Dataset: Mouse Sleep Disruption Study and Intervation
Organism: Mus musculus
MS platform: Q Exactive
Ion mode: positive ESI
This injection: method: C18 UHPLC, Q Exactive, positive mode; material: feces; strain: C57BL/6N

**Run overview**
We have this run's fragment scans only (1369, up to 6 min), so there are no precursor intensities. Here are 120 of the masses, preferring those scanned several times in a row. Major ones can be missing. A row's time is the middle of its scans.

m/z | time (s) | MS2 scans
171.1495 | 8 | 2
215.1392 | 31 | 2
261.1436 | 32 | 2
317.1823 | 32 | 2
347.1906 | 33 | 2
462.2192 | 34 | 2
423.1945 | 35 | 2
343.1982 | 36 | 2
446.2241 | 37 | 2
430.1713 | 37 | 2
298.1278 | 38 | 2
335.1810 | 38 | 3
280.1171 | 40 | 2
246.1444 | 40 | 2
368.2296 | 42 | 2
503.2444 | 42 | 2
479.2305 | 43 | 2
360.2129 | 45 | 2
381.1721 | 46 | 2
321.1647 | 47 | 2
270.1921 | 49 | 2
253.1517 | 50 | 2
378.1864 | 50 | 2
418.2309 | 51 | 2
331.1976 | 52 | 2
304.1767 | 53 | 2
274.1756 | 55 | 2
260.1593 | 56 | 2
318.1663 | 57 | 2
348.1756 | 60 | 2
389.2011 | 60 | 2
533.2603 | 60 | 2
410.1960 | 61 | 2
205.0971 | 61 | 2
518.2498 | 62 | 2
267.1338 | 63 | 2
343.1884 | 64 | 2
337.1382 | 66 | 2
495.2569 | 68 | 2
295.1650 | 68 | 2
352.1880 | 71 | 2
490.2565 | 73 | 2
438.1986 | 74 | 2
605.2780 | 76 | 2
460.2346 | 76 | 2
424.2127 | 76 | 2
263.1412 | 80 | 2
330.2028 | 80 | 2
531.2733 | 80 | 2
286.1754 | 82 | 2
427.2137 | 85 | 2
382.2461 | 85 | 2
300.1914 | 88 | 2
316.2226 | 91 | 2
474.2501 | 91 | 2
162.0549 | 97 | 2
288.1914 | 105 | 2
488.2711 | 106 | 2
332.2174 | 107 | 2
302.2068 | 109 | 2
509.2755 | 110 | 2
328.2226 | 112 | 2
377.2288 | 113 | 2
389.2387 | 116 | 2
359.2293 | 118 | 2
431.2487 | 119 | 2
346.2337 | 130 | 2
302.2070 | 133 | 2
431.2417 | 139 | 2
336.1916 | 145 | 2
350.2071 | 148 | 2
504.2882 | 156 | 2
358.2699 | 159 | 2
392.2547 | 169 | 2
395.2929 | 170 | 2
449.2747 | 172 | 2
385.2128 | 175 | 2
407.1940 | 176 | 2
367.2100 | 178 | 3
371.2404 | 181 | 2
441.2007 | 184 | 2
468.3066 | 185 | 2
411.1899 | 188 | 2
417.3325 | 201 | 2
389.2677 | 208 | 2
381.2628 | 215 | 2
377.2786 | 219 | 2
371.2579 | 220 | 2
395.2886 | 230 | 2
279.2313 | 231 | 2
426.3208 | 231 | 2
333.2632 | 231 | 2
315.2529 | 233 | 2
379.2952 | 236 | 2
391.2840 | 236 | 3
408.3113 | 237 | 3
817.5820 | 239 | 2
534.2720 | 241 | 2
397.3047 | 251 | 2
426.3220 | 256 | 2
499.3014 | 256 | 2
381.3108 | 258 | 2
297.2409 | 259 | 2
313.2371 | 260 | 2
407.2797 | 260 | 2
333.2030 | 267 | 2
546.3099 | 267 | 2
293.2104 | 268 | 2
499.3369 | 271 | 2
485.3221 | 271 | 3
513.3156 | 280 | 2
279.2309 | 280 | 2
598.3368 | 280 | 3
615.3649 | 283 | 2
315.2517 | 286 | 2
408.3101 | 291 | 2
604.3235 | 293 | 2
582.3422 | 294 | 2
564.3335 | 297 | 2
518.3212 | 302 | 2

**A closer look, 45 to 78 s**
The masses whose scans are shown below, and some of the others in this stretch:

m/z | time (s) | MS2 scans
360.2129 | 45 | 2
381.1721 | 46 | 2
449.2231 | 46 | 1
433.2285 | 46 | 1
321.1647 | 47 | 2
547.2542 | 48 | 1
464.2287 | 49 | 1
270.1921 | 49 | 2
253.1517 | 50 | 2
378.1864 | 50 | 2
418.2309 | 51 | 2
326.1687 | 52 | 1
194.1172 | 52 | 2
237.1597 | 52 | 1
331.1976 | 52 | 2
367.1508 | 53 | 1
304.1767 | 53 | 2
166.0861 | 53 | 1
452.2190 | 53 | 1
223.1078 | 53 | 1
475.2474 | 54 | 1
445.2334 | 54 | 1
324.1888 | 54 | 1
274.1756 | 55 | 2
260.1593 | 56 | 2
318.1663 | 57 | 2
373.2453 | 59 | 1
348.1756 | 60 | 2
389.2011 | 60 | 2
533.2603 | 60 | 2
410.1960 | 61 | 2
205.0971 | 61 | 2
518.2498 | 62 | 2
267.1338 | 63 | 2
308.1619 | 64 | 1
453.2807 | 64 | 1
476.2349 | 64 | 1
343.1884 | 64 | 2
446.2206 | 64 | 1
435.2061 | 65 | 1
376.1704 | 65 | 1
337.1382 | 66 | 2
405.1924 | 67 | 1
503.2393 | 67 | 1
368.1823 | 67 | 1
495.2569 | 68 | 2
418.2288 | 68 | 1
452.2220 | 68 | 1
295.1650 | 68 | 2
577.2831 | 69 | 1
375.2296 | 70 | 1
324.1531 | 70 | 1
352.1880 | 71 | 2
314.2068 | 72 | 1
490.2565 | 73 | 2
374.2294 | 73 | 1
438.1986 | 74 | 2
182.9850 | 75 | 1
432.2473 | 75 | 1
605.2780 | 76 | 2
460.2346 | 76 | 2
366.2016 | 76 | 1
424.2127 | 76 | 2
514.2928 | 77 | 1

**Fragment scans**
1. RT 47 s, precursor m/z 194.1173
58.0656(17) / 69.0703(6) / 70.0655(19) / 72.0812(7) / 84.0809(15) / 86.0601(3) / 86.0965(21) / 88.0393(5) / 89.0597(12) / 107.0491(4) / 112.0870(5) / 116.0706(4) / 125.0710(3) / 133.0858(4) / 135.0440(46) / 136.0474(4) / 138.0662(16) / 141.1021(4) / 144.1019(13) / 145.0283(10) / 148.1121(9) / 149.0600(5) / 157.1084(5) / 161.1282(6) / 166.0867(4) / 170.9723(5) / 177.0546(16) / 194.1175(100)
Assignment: Ion C11H16NO2+, likely [M+H]+ of C11H15NO2; structure open. Confidence 0.82.
Chance of each structure for C11H15NO2 [M+H]+:
  2-(ethylamino)-3-phenylpropanoic acid, CCNC(Cc1ccccc1)C(=O)O (0.06)
  2-phenyl-2-(propylamino)acetic acid, CCCNC(C(=O)O)c1ccccc1 (0.04)
  something else (0.90)
Peaks:
  58.0656 C3H8N+
  69.0703 C5H9+
  70.0655 C4H8N+
  72.0812 C4H10N+
  84.0809 C5H10N+
  86.0601 C4H8NO+
  86.0965 C5H12N+
  88.0393 C3H6NO2+
  107.0491 C7H7O+ (loss of C4H9NO)
  116.0706 C5H10NO2+ (loss of C6H6)
  135.0440 C8H7O2+ (loss of C3H9N)
  144.1019 C7H14NO2+ (loss of C4H2)
  148.1121 C10H14N+ (loss of CH2O2)
  149.0600 C9H9O2+ (loss of C2H7N)
  166.0867 C9H12NO2+ (loss of C2H4)
  194.1175 C11H16NO2+ precursor

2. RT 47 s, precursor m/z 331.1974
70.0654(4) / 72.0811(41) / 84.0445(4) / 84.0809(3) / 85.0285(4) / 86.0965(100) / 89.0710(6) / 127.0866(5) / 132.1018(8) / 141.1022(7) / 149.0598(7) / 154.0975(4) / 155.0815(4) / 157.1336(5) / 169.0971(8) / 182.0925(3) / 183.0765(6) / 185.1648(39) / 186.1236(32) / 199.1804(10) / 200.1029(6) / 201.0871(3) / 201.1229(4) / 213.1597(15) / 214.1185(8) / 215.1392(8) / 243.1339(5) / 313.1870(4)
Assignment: Tentatively Asn-Val-Val, CC(C)C(NC(=O)C(NC(=O)C(N)CC(N)=O)C(C)C)C(=O)O or a related isomer (C14H26N4O5, [M+H]+). Confidence 0.52. Likely class: Polypeptides.
Chance of each structure for C14H26N4O5 [M+H]+:
  Asn-Val-Val, CC(C)C(NC(=O)C(NC(=O)C(N)CC(N)=O)C(C)C)C(=O)O (0.37)
  something else (0.63)
Peaks:
  72.0811 C4H10N+
  86.0965 C5H12N+
  89.0710 C3H9N2O+
  127.0866 C6H11N2O+
  132.1018 C6H14NO2+
  141.1022 C7H13N2O+
  149.0598 C9H9O2+
  154.0975 C7H12N3O+
  155.0815 C7H11N2O2+
  157.1336 C8H17N2O+
  169.0971 C8H13N2O2+
  183.0765 C8H11N2O3+
  185.1648 C10H21N2O+
  186.1236 C8H16N3O2+
  199.1804 C11H23N2O+
  200.1029 C8H14N3O3+
  213.1597 C11H21N2O2+
  214.1185 C9H16N3O3+
  215.1392 C10H19N2O3+
  243.1339 C11H19N2O4+ (loss of C3H8N2O)

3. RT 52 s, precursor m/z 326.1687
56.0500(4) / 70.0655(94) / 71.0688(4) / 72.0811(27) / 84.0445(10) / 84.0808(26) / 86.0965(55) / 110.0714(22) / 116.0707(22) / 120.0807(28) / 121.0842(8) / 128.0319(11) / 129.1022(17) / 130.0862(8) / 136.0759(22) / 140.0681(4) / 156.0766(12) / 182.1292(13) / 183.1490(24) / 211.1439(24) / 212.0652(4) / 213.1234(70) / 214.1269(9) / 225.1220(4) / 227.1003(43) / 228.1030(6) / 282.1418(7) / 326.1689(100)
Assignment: Ion C13H25N3NaO5+, likely [M+Na]+ of C13H25N3O5; structure open. Confidence 0.71.
Peaks:
  56.0500 C3H6N+
  70.0655 C4H8N+
  72.0811 C4H10N+
  84.0445 C4H6NO+
  84.0808 C5H10N+
  86.0965 C5H12N+
  110.0714 C5H8N3+
  116.0707 C5H10NO2+
  128.0319 C3H7NNaO3+
  130.0862 C6H12NO2+
  136.0759 C8H10NO+
  140.0681 C5H11NNaO2+
  156.0766 C6H10N3O2+
  182.1292 C9H16N3O+
  183.1490 C10H19N2O+
  211.1439 C11H19N2O2+
  213.1234 C10H17N2O3+
  227.1003 C8H16N2NaO4+ (loss of C5H9NO)
  282.1418 C11H21N3NaO4+ (loss of C2H4O)
  326.1689 C13H25N3NaO5+ precursor

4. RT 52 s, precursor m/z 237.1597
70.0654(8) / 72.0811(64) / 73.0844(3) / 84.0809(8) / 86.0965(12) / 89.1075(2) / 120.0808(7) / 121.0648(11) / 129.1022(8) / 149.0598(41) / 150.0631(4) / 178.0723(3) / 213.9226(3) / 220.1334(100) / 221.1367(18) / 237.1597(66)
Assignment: [M+H]+ of C13H20N2O2; best candidate, uncertain: N-(4-aminobutyl)-3-(4-hydroxyphenyl)propanimidic acid, NCCCCNC(=O)CCc1ccc(O)cc1. Confidence 0.60.
Chance of each structure for C13H20N2O2 [M+H]+:
  N-(4-aminobutyl)-3-(4-hydroxyphenyl)propanimidic acid, NCCCCNC(=O)CCc1ccc(O)cc1 (0.60)
  N-(4-aminobutyl)-3-(2-hydroxyphenyl)propanamide, NCCCCNC(=O)CCc1ccccc1O (0.05)
  something else (0.35)
Peaks:
  70.0654 C4H8N+
  72.0811 C4H10N+
  84.0809 C5H10N+
  86.0965 C5H12N+
  121.0648 C8H9O+
  149.0598 C9H9O2+ (loss of C4H12N2)
  220.1334 C13H18NO2+ (loss of NH3)
  237.1597 C13H21N2O2+ precursor

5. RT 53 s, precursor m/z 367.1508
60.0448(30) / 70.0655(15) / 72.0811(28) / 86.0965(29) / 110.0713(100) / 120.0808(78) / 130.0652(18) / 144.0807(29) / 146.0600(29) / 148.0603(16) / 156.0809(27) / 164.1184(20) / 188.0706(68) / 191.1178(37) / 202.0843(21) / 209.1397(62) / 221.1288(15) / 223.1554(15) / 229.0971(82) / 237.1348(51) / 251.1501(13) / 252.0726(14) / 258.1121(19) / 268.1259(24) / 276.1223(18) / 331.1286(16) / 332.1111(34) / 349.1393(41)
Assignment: Ion C17H23N2O7+, likely [M+H]+ of C17H22N2O7; structure open. This scan alone may not settle the call. Confidence 0.86.
Chance of each structure for C17H22N2O7 [M+H]+:
  1-beta-D-Glucopyranosyl-L-tryptophan, NC(Cc1cn(C2OC(CO)C(O)C(O)C2O)c2ccccc12)C(=O)O (0.07)
  Tryptophan 2-C-mannoside, NC(Cc1c(C2OC(CO)C(O)C(O)C2O)[nH]c2ccccc12)C(=O)O (0.05)
  something else (0.88)
Peaks:
  60.0448 C2H6NO+
  70.0655 C4H8N+
  72.0811 C4H10N+
  86.0965 C5H12N+
  130.0652 C9H8N+
  144.0807 C10H10N+
  146.0600 C9H8NO+
  148.0603 C5H10NO4+
  156.0809 C11H10N+
  188.0706 C11H10NO2+
  191.1178 C11H15N2O+
  209.1397 C12H19NO2+•
  221.1288 C12H17N2O2+
  223.1554 C13H21NO2+•
  229.0971 C13H13N2O2+
  252.0726 C11H12N2O5+•
  258.1121 C15H16NO3+
  276.1223 C15H18NO4+ (loss of C2H5NO3)
  331.1286 C17H19N2O5+ (loss of 2 H2O)
  332.1111 C17H18NO6+ (loss of H2O + NH3)
  349.1393 C17H21N2O6+ (loss of H2O)

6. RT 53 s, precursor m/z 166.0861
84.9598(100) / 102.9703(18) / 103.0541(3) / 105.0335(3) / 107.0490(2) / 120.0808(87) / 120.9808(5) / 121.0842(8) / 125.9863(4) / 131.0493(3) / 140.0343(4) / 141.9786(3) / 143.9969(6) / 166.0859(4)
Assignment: Ion formula C9H12NO2+; adduct and structure open. This scan alone may not settle the call. Some main peaks are unassigned, so the spectrum may be mixed.

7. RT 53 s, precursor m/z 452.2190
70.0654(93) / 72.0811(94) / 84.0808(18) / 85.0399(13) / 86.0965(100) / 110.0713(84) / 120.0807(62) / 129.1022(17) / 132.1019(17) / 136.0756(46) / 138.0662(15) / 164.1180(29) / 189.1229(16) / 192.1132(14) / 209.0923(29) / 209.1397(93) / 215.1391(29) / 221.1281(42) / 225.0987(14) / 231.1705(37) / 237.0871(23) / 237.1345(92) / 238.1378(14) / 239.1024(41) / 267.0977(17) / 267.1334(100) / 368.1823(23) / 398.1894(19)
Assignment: Losses from the precursor: 3 H2O to 398.1894. Low-mass fragments fit 86.0965 C5H12N+, 85.0399 C3H5N2O+, 84.0808 C5H10N+, 72.0811 C4H10N+, 70.0654 C4H8N+. Commonly read as 86.0965 (leucine or isoleucine immonium), 84.0808 (lysine or pipecolate immonium), 70.0654 (proline immonium), though other structures fit.

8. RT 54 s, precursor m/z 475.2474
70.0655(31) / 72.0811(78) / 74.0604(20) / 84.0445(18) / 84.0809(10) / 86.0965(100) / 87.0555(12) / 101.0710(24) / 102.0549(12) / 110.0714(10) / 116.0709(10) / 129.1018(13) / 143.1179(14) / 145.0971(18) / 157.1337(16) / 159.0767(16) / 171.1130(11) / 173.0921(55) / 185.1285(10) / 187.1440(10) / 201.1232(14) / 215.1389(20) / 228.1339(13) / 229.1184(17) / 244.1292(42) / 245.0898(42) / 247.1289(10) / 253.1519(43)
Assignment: Low-mass fragments fit 145.0971 C6H13N2O2+, 116.0709 C5H10NO2+, 102.0549 C4H8NO2+, 101.0710 C4H9N2O+, 87.0555 C3H7N2O+, 86.0965 C5H12N+, 84.0809 C5H10N+, 84.0445 C4H6NO+, 74.0604 C3H8NO+, 72.0811 C4H10N+, 70.0655 C4H8N+. Commonly read as 86.0965 (leucine or isoleucine immonium), 84.0445 (glutamate or glutamine fragment), 70.0655 (proline immonium), though other structures fit.

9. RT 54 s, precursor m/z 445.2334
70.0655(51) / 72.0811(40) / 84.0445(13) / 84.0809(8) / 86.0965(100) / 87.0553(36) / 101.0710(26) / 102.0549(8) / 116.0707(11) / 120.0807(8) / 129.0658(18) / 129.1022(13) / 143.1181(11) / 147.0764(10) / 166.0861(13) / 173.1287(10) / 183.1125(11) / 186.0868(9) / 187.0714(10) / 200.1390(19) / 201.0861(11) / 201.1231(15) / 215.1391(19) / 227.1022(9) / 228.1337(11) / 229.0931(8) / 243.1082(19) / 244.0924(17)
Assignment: Tentative composition C24H33N2O6+. The call may need more than this one scan. Confidence 0.65.
Peaks:
  70.0655 C4H8N+
  72.0811 C4H10N+
  84.0445 C4H6NO+
  84.0809 C5H10N+
  86.0965 C5H12N+
  87.0553 C3H7N2O+
  101.0710 C4H9N2O+
  102.0549 C4H8NO2+
  116.0707 C5H10NO2+
  129.0658 C5H9N2O2+
  143.1181 C7H15N2O+
  147.0764 C5H11N2O3+
  166.0861 C9H12NO2+
  173.1287 C8H17N2O2+
  183.1125 C9H15N2O2+
  187.0714 C7H11N2O4+
  201.0861 C8H13N2O4+
  201.1231 C9H17N2O3+
  215.1391 C10H19N2O3+
  227.1022 C10H15N2O4+

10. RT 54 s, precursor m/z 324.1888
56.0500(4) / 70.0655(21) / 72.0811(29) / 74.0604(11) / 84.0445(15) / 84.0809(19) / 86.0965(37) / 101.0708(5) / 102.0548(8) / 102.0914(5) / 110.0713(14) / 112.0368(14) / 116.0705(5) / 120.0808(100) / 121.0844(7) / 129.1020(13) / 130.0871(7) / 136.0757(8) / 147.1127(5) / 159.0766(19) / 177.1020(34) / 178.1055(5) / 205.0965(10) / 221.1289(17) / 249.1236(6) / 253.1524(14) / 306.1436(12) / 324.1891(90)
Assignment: Tentative composition C14H27N3NaO4+. Confidence 0.57.
Peaks:
  56.0500 C3H6N+
  70.0655 C4H8N+
  72.0811 C4H10N+
  74.0604 C3H8NO+
  84.0445 C4H6NO+
  84.0809 C5H10N+
  86.0965 C5H12N+
  101.0708 C4H9N2O+
  102.0548 C4H8NO2+
  102.0914 C5H12NO+
  110.0713 C5H8N3+
  112.0368 C3H7NNaO2+
  116.0705 C5H10NO2+
  130.0871 C6H12NO2+
  136.0757 C8H10NO+
  147.1127 C6H15N2O2+
  159.0766 C6H11N2O3+
  177.1020 C10H13N2O+
  205.0965 C11H13N2O2+
  221.1289 C12H17N2O2+
  253.1524 C11H22N2NaO3+ (loss of C3H5NO)
  324.1891 C14H27N3NaO4+ precursor

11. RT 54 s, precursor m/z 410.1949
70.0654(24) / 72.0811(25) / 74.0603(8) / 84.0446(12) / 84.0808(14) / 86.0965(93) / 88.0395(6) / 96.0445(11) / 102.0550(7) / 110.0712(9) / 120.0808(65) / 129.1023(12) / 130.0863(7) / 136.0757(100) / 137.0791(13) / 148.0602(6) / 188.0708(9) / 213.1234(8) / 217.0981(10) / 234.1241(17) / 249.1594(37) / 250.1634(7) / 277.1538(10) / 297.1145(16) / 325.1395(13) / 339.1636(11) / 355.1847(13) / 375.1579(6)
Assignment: Ion C19H28N3O7+, likely [M+H]+ of C19H27N3O7; structure open. Confidence 0.94. Likely class: Polypeptides.
Chance of each structure for C19H27N3O7 [M+H]+:
  Leu-Tyr-Asp, CC(C)CC(N)C(=O)NC(Cc1ccc(O)cc1)C(=O)NC(CC(=O)O)C(=O)O (0.25)
  Ile-Tyr-Asp, CCC(C)C(N)C(=O)NC(Cc1ccc(O)cc1)C(=O)NC(CC(=O)O)C(=O)O (0.06)
  something else (0.69)
Peaks:
  70.0654 C4H8N+
  72.0811 C4H10N+
  74.0603 C3H8NO+
  84.0446 C4H6NO+
  84.0808 C5H10N+
  86.0965 C5H12N+
  88.0395 C3H6NO2+
  96.0445 C5H6NO+
  102.0550 C4H8NO2+
  110.0712 C5H8N3+
  130.0863 C6H12NO2+
  136.0757 C8H10NO+
  148.0602 C5H10NO4+
  188.0708 C11H10NO2+
  213.1234 C10H17N2O3+
  217.0981 C12H13N2O2+
  234.1241 C12H16N3O2+
  249.1594 C14H21N2O2+
  277.1538 C15H21N2O3+
  325.1395 C15H21N2O6+ (loss of C4H7NO)
  355.1847 C17H27N2O6+ (loss of C2HNO)

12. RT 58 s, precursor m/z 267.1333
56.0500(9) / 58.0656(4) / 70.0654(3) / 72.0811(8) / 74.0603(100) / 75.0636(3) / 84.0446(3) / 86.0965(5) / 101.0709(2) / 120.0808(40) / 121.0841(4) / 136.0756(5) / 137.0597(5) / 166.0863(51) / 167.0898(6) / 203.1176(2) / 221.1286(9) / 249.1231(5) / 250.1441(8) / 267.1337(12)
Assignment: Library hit: H-Thr-Phe-OH; C13H18N2O4; [M+H]+; CC(O)C(N)C(=O)NC(Cc1ccccc1)C(=O)O. (Carboxylic acids and derivatives).
Peaks:
  56.0500 C3H6N+
  58.0656 C3H8N+
  70.0654 C4H8N+
  72.0811 C4H10N+
  74.0603 C3H8NO+
  84.0446 C4H6NO+
  86.0965 C5H12N+
  101.0709 C4H9N2O+
  136.0756 C8H10NO+
  137.0597 C8H9O2+
  166.0863 C9H12NO2+
  203.1176 C12H15N2O+ (loss of CH2O2 + H2O)
  221.1286 C12H17N2O2+ (loss of CH2O2)
  249.1231 C13H17N2O3+ (loss of H2O)
  267.1337 C13H19N2O4+ precursor

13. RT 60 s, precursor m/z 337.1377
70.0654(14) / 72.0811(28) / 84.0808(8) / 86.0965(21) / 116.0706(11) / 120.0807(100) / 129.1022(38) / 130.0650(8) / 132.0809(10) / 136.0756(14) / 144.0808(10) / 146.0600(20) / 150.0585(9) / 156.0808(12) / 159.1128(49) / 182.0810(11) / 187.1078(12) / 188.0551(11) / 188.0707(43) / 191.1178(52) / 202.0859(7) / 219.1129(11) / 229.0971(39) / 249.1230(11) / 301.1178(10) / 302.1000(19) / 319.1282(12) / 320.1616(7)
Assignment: Ion formula C14H22N2NaO6+; adduct and structure open. This ion alone may not settle the call. Confidence 0.93.
Peaks:
  70.0654 C4H8N+
  72.0811 C4H10N+
  84.0808 C5H10N+
  86.0965 C5H12N+
  116.0706 C5H10NO2+
  130.0650 C9H8N+
  132.0809 C9H10N+
  136.0756 C8H10NO+
  144.0808 C10H10N+
  146.0600 C9H8NO+
  156.0808 C11H10N+
  159.1128 C7H15N2O2+
  182.0810 C9H12NO3+
  187.1078 C8H15N2O3+
  188.0551 C7H10NO5+
  188.0707 C11H10NO2+
  191.1178 C11H15N2O+
  202.0859 C12H12NO2+
  219.1129 C12H15N2O2+
  229.0971 C13H13N2O2+
  249.1230 C13H17N2O3+
  319.1282 C14H20N2NaO5+ (loss of H2O)

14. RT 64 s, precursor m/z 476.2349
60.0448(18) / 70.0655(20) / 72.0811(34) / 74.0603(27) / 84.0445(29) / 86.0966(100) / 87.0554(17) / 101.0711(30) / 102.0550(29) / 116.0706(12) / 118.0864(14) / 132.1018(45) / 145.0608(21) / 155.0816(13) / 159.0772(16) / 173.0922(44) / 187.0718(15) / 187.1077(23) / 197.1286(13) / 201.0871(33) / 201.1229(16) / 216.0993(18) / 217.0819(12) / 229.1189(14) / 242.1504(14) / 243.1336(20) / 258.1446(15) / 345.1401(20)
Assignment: Ion C19H34N5O9+, likely [M+H]+ of C19H33N5O9; structure open. Confidence 0.92. Likely class: Polypeptides.
Peaks:
  60.0448 C2H6NO+
  70.0655 C4H8N+
  72.0811 C4H10N+
  74.0603 C3H8NO+
  84.0445 C4H6NO+
  86.0966 C5H12N+
  87.0554 C3H7N2O+
  101.0711 C4H9N2O+
  102.0550 C4H8NO2+
  116.0706 C5H10NO2+
  118.0864 C5H12NO2+
  132.1018 C6H14NO2+
  145.0608 C5H9N2O3+
  155.0816 C7H11N2O2+
  159.0772 C6H11N2O3+
  173.0922 C7H13N2O3+
  187.0718 C7H11N2O4+
  187.1077 C8H15N2O3+
  197.1286 C10H17N2O2+
  201.0871 C8H13N2O4+
  201.1229 C9H17N2O3+
  217.0819 C8H13N2O5+
  229.1189 C10H17N2O4+
  242.1504 C11H20N3O3+
  243.1336 C11H19N2O4+
  258.1446 C11H20N3O4+
  345.1401 C13H21N4O7+

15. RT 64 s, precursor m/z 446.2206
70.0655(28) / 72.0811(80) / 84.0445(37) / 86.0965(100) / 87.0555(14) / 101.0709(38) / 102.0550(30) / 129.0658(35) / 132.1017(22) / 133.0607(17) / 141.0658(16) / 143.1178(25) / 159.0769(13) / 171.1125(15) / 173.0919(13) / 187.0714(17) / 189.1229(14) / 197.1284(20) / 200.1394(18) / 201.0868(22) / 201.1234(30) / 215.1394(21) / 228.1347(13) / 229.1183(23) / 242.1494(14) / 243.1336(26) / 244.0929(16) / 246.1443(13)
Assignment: Low-mass fragments fit 173.0919 C7H13N2O3+, 141.0658 C6H9N2O2+, 129.0658 C5H9N2O2+, 102.0550 C4H8NO2+, 101.0709 C4H9N2O+, 87.0555 C3H7N2O+, 86.0965 C5H12N+, 84.0445 C4H6NO+, 72.0811 C4H10N+, 70.0655 C4H8N+. Commonly read as 86.0965 (leucine or isoleucine immonium), 84.0445 (glutamate or glutamine fragment), 70.0655 (proline immonium), though other structures fit.

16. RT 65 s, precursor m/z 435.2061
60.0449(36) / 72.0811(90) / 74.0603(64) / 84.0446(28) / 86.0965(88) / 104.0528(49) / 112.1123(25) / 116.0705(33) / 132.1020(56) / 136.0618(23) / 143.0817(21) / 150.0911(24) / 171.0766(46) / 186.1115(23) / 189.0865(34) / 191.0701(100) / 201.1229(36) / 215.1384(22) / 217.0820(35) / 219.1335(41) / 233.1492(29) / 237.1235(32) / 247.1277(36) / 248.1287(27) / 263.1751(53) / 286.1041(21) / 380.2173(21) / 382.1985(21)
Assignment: Ion C17H31N4O9+, likely [M+H]+ of C17H30N4O9; structure open. Confidence 0.93. Likely class: Polypeptides.
Peaks:
  60.0449 C2H6NO+
  72.0811 C4H10N+
  74.0603 C3H8NO+
  84.0446 C4H6NO+
  86.0965 C5H12N+
  112.1123 C7H14N+
  116.0705 C5H10NO2+
  132.1020 C6H14NO2+
  143.0817 C6H11N2O2+
  150.0911 C9H12NO+
  171.0766 C7H11N2O3+
  186.1115 C9H16NO3+
  189.0865 C7H13N2O4+
  191.0701 C11H11O3+
  201.1229 C9H17N2O3+
  215.1384 C10H19N2O3+
  217.0820 C8H13N2O5+
  219.1335 C9H19N2O4+
  233.1492 C10H21N2O4+
  237.1235 C12H17N2O3+
  247.1277 C10H19N2O5+
  248.1287 C14H18NO3+
  263.1751 C15H23N2O2+
  286.1041 C11H16N3O6+

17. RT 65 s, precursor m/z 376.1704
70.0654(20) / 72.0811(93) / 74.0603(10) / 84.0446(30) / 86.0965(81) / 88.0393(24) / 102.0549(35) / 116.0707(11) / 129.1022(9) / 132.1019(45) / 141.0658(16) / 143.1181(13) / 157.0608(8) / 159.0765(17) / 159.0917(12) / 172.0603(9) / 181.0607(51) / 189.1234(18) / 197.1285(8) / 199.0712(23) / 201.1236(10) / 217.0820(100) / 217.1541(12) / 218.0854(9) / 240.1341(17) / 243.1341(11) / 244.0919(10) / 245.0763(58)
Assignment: Ion C15H26N3O8+, likely [M+H]+ of C15H25N3O8; structure open. Confidence 0.93. Likely class: Polypeptides.
Chance of each structure for C15H25N3O8 [M+H]+:
  Asp-Glu-Ile, CCC(C)C(NC(=O)C(CCC(=O)O)NC(=O)C(N)CC(=O)O)C(=O)O (0.12)
  Asp-Glu-Leu, CC(C)CC(NC(=O)C(CCC(=O)O)NC(=O)C(N)CC(=O)O)C(=O)O (0.10)
  Glu-Asp-Leu, CC(C)CC(NC(=O)C(CC(=O)O)NC(=O)C(N)CCC(=O)O)C(=O)O (0.03)
  something else (0.75)
Peaks:
  70.0654 C4H8N+
  72.0811 C4H10N+
  74.0603 C3H8NO+
  84.0446 C4H6NO+
  86.0965 C5H12N+
  88.0393 C3H6NO2+
  102.0549 C4H8NO2+
  116.0707 C5H10NO2+
  132.1019 C6H14NO2+
  141.0658 C6H9N2O2+
  143.1181 C7H15N2O+
  157.0608 C6H9N2O3+
  159.0765 C6H11N2O3+
  159.0917 C10H11N2+
  172.0603 C7H10NO4+
  181.0607 C8H9N2O3+
  189.1234 C8H17N2O3+
  197.1285 C10H17N2O2+
  199.0712 C8H11N2O4+
  201.1236 C9H17N2O3+
  217.0820 C8H13N2O5+
  217.1541 C10H21N2O3+
  240.1341 C11H18N3O3+
  243.1341 C11H19N2O4+
  244.0919 C9H14N3O5+
  245.0763 C9H13N2O6+

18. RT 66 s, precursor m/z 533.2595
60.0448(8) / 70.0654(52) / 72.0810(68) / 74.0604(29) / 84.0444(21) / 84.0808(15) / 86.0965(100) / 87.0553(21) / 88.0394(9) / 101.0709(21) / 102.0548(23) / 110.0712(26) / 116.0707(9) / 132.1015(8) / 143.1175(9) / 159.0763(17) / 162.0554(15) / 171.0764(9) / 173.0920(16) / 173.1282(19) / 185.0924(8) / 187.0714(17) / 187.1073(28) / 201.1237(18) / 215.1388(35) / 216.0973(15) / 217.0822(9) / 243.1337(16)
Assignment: Elutes with scan 12, and together they fit one molecule, C13H18N2O4, as [M+H]+ there and [2M+H]+ here. Tentatively H-Thr-Phe-OH, CC(O)C(N)C(=O)NC(Cc1ccccc1)C(=O)O or a related isomer (C13H18N2O4, [2M+H]+). This ion alone may not settle the call. Confidence 0.61.
Peaks:
  60.0448 C2H6NO+
  70.0654 C4H8N+
  72.0810 C4H10N+
  74.0604 C3H8NO+
  84.0444 C4H6NO+
  84.0808 C5H10N+
  86.0965 C5H12N+
  87.0553 C3H7N2O+
  88.0394 C3H6NO2+
  101.0709 C4H9N2O+
  102.0548 C4H8NO2+
  110.0712 C5H8N3+
  116.0707 C5H10NO2+
  132.1015 C6H14NO2+
  143.1175 C7H15N2O+
  159.0763 C6H11N2O3+
  162.0554 C9H8NO2+
  171.0764 C7H11N2O3+
  173.0920 C7H13N2O3+
  173.1282 C8H17N2O2+
  185.0924 C8H13N2O3+
  187.0714 C7H11N2O4+
  187.1073 C8H15N2O3+
  201.1237 C9H17N2O3+
  215.1388 C10H19N2O3+
  216.0973 C8H14N3O4+
  217.0822 C8H13N2O5+
  243.1337 C11H19N2O4+

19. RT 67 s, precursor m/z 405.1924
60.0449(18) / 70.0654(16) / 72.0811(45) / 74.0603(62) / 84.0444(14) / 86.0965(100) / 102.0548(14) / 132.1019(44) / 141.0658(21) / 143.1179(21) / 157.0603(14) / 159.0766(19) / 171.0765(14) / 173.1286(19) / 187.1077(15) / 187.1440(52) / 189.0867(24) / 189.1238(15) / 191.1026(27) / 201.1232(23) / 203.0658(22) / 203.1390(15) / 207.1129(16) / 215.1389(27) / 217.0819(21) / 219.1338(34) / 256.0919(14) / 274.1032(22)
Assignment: Low-mass fragments fit 157.0603 C6H9N2O3+, 141.0658 C6H9N2O2+, 102.0548 C4H8NO2+, 86.0965 C5H12N+, 84.0444 C4H6NO+, 74.0603 C3H8NO+, 72.0811 C4H10N+, 70.0654 C4H8N+, 60.0449 C2H6NO+. Commonly read as 86.0965 (leucine or isoleucine immonium), 70.0654 (proline immonium), though other structures fit.

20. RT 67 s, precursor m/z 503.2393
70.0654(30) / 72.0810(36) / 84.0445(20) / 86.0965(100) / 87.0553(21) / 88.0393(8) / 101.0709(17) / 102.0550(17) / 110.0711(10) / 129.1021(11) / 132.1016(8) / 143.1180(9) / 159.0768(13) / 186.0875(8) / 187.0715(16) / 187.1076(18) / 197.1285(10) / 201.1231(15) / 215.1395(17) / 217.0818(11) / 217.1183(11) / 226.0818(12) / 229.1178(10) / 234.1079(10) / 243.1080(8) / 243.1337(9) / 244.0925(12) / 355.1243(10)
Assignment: Low-mass fragments fit 102.0550 C4H8NO2+, 101.0709 C4H9N2O+, 88.0393 C3H6NO2+, 87.0553 C3H7N2O+, 86.0965 C5H12N+, 84.0445 C4H6NO+, 72.0810 C4H10N+, 70.0654 C4H8N+. Commonly read as 86.0965 (leucine or isoleucine immonium), 84.0445 (glutamate or glutamine fragment), 70.0654 (proline immonium), though other structures fit.

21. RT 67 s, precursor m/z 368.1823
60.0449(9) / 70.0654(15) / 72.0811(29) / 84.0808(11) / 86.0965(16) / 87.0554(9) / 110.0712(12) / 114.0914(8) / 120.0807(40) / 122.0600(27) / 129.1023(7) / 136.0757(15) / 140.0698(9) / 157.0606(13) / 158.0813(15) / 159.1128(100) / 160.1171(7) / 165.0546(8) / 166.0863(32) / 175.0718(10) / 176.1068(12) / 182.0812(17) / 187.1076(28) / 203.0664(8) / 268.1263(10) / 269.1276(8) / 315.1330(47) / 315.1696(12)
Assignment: Tentatively Ser-Val-Tyr, CC(C)C(NC(=O)C(N)CO)C(=O)NC(Cc1ccc(O)cc1)C(=O)O or a related isomer (C17H25N3O6, [M+H]+). This scan alone may not settle the call. Confidence 0.51.
Chance of each structure for C17H25N3O6 [M+H]+:
  Ser-Val-Tyr, CC(C)C(NC(=O)C(N)CO)C(=O)NC(Cc1ccc(O)cc1)C(=O)O (0.23)
  Val-Ser-Tyr, CC(C)C(N)C(=O)NC(CO)C(=O)NC(Cc1ccc(O)cc1)C(=O)O (0.04)
  something else (0.73)
Peaks:
  60.0449 C2H6NO+
  70.0654 C4H8N+
  72.0811 C4H10N+
  84.0808 C5H10N+
  86.0965 C5H12N+
  87.0554 C3H7N2O+
  110.0712 C5H8N3+
  114.0914 C6H12NO+
  122.0600 C7H8NO+
  136.0757 C8H10NO+
  140.0698 C7H10NO2+
  157.0606 C6H9N2O3+
  158.0813 C7H12NO3+
  159.1128 C7H15N2O2+
  165.0546 C9H9O3+
  166.0863 C9H12NO2+
  175.0718 C6H11N2O4+
  176.1068 C11H14NO+
  182.0812 C9H12NO3+
  187.1076 C8H15N2O3+
  203.0664 C7H11N2O5+
  269.1276 C16H17N2O2+
  315.1330 C17H19N2O4+ (loss of 2 H2O + NH3)
  315.1696 C15H25NO6+•

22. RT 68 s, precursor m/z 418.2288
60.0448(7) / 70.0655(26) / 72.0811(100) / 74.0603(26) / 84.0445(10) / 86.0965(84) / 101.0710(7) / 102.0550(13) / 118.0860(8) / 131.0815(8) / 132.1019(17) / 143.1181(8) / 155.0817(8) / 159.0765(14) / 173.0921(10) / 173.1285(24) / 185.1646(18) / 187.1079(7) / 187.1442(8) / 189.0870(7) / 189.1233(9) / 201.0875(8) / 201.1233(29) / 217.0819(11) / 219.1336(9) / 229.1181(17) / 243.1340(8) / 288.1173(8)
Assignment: Tentative composition C17H32N5O7+. This scan alone may not settle the call. Confidence 0.55.
Peaks:
  60.0448 C2H6NO+
  70.0655 C4H8N+
  72.0811 C4H10N+
  74.0603 C3H8NO+
  84.0445 C4H6NO+
  86.0965 C5H12N+
  101.0710 C4H9N2O+
  102.0550 C4H8NO2+
  118.0860 C5H12NO2+
  131.0815 C5H11N2O2+
  132.1019 C6H14NO2+
  143.1181 C7H15N2O+
  155.0817 C7H11N2O2+
  159.0765 C6H11N2O3+
  173.0921 C7H13N2O3+
  173.1285 C8H17N2O2+
  185.1646 C10H21N2O+
  187.1079 C8H15N2O3+
  187.1442 C9H19N2O2+
  189.0870 C7H13N2O4+
  189.1233 C8H17N2O3+
  201.0875 C8H13N2O4+
  201.1233 C9H17N2O3+
  217.0819 C8H13N2O5+
  219.1336 C9H19N2O4+
  229.1181 C10H17N2O4+
  243.1340 C11H19N2O4+
  288.1173 C11H18N3O6+

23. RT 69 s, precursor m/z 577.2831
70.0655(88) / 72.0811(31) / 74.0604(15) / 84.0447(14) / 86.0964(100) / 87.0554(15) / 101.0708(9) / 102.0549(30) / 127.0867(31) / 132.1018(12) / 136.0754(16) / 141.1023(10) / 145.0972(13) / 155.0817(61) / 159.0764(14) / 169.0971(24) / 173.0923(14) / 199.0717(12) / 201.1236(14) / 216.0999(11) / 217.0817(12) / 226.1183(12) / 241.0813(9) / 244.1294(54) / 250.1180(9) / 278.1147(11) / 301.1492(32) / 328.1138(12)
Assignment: Low-mass fragments fit 159.0764 C6H11N2O3+, 102.0549 C4H8NO2+, 101.0708 C4H9N2O+, 87.0554 C3H7N2O+, 86.0964 C5H12N+, 84.0447 C4H6NO+, 74.0604 C3H8NO+, 72.0811 C4H10N+, 70.0655 C4H8N+. Commonly read as 86.0964 (leucine or isoleucine immonium), 70.0655 (proline immonium), though other structures fit.

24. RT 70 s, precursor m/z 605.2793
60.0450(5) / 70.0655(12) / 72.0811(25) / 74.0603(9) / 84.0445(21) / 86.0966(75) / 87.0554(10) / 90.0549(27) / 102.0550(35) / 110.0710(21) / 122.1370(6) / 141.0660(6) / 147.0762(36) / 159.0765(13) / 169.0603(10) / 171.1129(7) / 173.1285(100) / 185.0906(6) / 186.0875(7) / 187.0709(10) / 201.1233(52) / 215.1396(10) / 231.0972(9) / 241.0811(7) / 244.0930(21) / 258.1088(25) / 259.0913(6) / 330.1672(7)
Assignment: Ion C24H41N6O12+, likely [M+H]+ of C24H40N6O12; structure open. Confidence 0.97. Likely class: Polypeptides.
Peaks:
  60.0450 C2H6NO+
  70.0655 C4H8N+
  72.0811 C4H10N+
  74.0603 C3H8NO+
  84.0445 C4H6NO+
  86.0966 C5H12N+
  87.0554 C3H7N2O+
  90.0549 C3H8NO2+
  102.0550 C4H8NO2+
  110.0710 C5H8N3+
  141.0660 C6H9N2O2+
  147.0762 C5H11N2O3+
  159.0765 C6H11N2O3+
  169.0603 C7H9N2O3+
  171.1129 C8H15N2O2+
  173.1285 C8H17N2O2+
  186.0875 C7H12N3O3+
  187.0709 C7H11N2O4+
  201.1233 C9H17N2O3+
  215.1396 C10H19N2O3+
  231.0972 C9H15N2O5+
  241.0811 C10H13N2O5+
  244.0930 C9H14N3O5+
  258.1088 C10H16N3O5+
  259.0913 C10H15N2O6+

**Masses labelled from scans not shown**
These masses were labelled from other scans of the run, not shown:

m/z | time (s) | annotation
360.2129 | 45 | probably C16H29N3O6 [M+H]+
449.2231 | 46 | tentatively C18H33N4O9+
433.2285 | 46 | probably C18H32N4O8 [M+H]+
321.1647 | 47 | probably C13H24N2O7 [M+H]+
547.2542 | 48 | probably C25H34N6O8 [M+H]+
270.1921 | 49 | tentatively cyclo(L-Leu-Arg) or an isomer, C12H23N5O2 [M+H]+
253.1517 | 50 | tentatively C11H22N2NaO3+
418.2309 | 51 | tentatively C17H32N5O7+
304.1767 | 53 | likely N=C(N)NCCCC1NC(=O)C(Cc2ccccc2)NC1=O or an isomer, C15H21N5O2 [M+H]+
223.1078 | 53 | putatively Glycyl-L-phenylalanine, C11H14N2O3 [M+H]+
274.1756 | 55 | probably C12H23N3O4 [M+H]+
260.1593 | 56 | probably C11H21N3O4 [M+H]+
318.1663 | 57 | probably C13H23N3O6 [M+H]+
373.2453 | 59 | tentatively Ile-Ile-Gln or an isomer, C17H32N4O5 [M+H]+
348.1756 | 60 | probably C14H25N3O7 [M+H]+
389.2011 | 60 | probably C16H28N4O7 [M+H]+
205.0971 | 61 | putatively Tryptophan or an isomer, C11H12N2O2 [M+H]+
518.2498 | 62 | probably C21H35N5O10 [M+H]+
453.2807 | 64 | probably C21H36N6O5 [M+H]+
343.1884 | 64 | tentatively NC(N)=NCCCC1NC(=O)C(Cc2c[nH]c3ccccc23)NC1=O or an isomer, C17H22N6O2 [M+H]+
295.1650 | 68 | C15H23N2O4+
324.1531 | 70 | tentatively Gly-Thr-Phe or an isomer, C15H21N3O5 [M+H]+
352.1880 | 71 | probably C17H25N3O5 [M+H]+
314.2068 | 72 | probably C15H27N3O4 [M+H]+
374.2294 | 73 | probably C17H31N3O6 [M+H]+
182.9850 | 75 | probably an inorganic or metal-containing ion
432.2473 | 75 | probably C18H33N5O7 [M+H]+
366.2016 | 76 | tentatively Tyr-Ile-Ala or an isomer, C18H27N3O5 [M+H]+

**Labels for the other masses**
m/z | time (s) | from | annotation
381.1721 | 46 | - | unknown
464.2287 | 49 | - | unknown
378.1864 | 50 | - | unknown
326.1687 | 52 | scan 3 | probably C13H25N3O5 [M+Na]+
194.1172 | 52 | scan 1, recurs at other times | probably C11H15NO2 [M+H]+ (perhaps background, or a peak's tail)
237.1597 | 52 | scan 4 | tentatively N-(4-aminobutyl)-3-(4-hydroxyphenyl)propanimidic acid, C13H20N2O2 [M+H]+
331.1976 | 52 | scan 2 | tentatively Asn-Val-Val or an isomer, C14H26N4O5 [M+H]+
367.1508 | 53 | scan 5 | probably C17H22N2O7 [M+H]+
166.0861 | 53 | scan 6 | probably C9H12NO2+ (the spectrum may be mixed)
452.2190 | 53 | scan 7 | unknown
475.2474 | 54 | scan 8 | unknown
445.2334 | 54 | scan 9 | tentatively C24H33N2O6+
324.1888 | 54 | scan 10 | tentatively C14H27N3NaO4+
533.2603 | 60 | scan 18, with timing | probably [2M+H]+ of the molecule that gives 267.1338 (putatively H-Thr-Phe-OH)
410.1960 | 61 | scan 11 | probably C19H27N3O7 [M+H]+
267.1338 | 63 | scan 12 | putatively H-Thr-Phe-OH, C13H18N2O4 [M+H]+
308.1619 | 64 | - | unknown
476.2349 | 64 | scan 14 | probably C19H33N5O9 [M+H]+
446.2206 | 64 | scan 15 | unknown
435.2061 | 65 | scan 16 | probably C17H30N4O9 [M+H]+
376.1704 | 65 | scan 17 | probably C15H25N3O8 [M+H]+
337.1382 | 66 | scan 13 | probably C14H22N2NaO6+
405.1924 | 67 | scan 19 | unknown
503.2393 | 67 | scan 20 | unknown
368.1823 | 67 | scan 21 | tentatively Ser-Val-Tyr or an isomer, C17H25N3O6 [M+H]+
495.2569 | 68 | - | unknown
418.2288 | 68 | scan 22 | tentatively C17H32N5O7+
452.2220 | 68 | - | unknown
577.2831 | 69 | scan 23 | unknown
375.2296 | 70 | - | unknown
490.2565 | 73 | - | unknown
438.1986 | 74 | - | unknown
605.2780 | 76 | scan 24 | probably C24H40N6O12 [M+H]+
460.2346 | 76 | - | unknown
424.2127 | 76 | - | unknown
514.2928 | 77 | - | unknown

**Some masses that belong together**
- At 63 s, 2 masses probably come from one molecule, putatively H-Thr-Phe-OH (C13H18N2O4): 267.1338 [M+H]+ and 533.2603 [2M+H]+.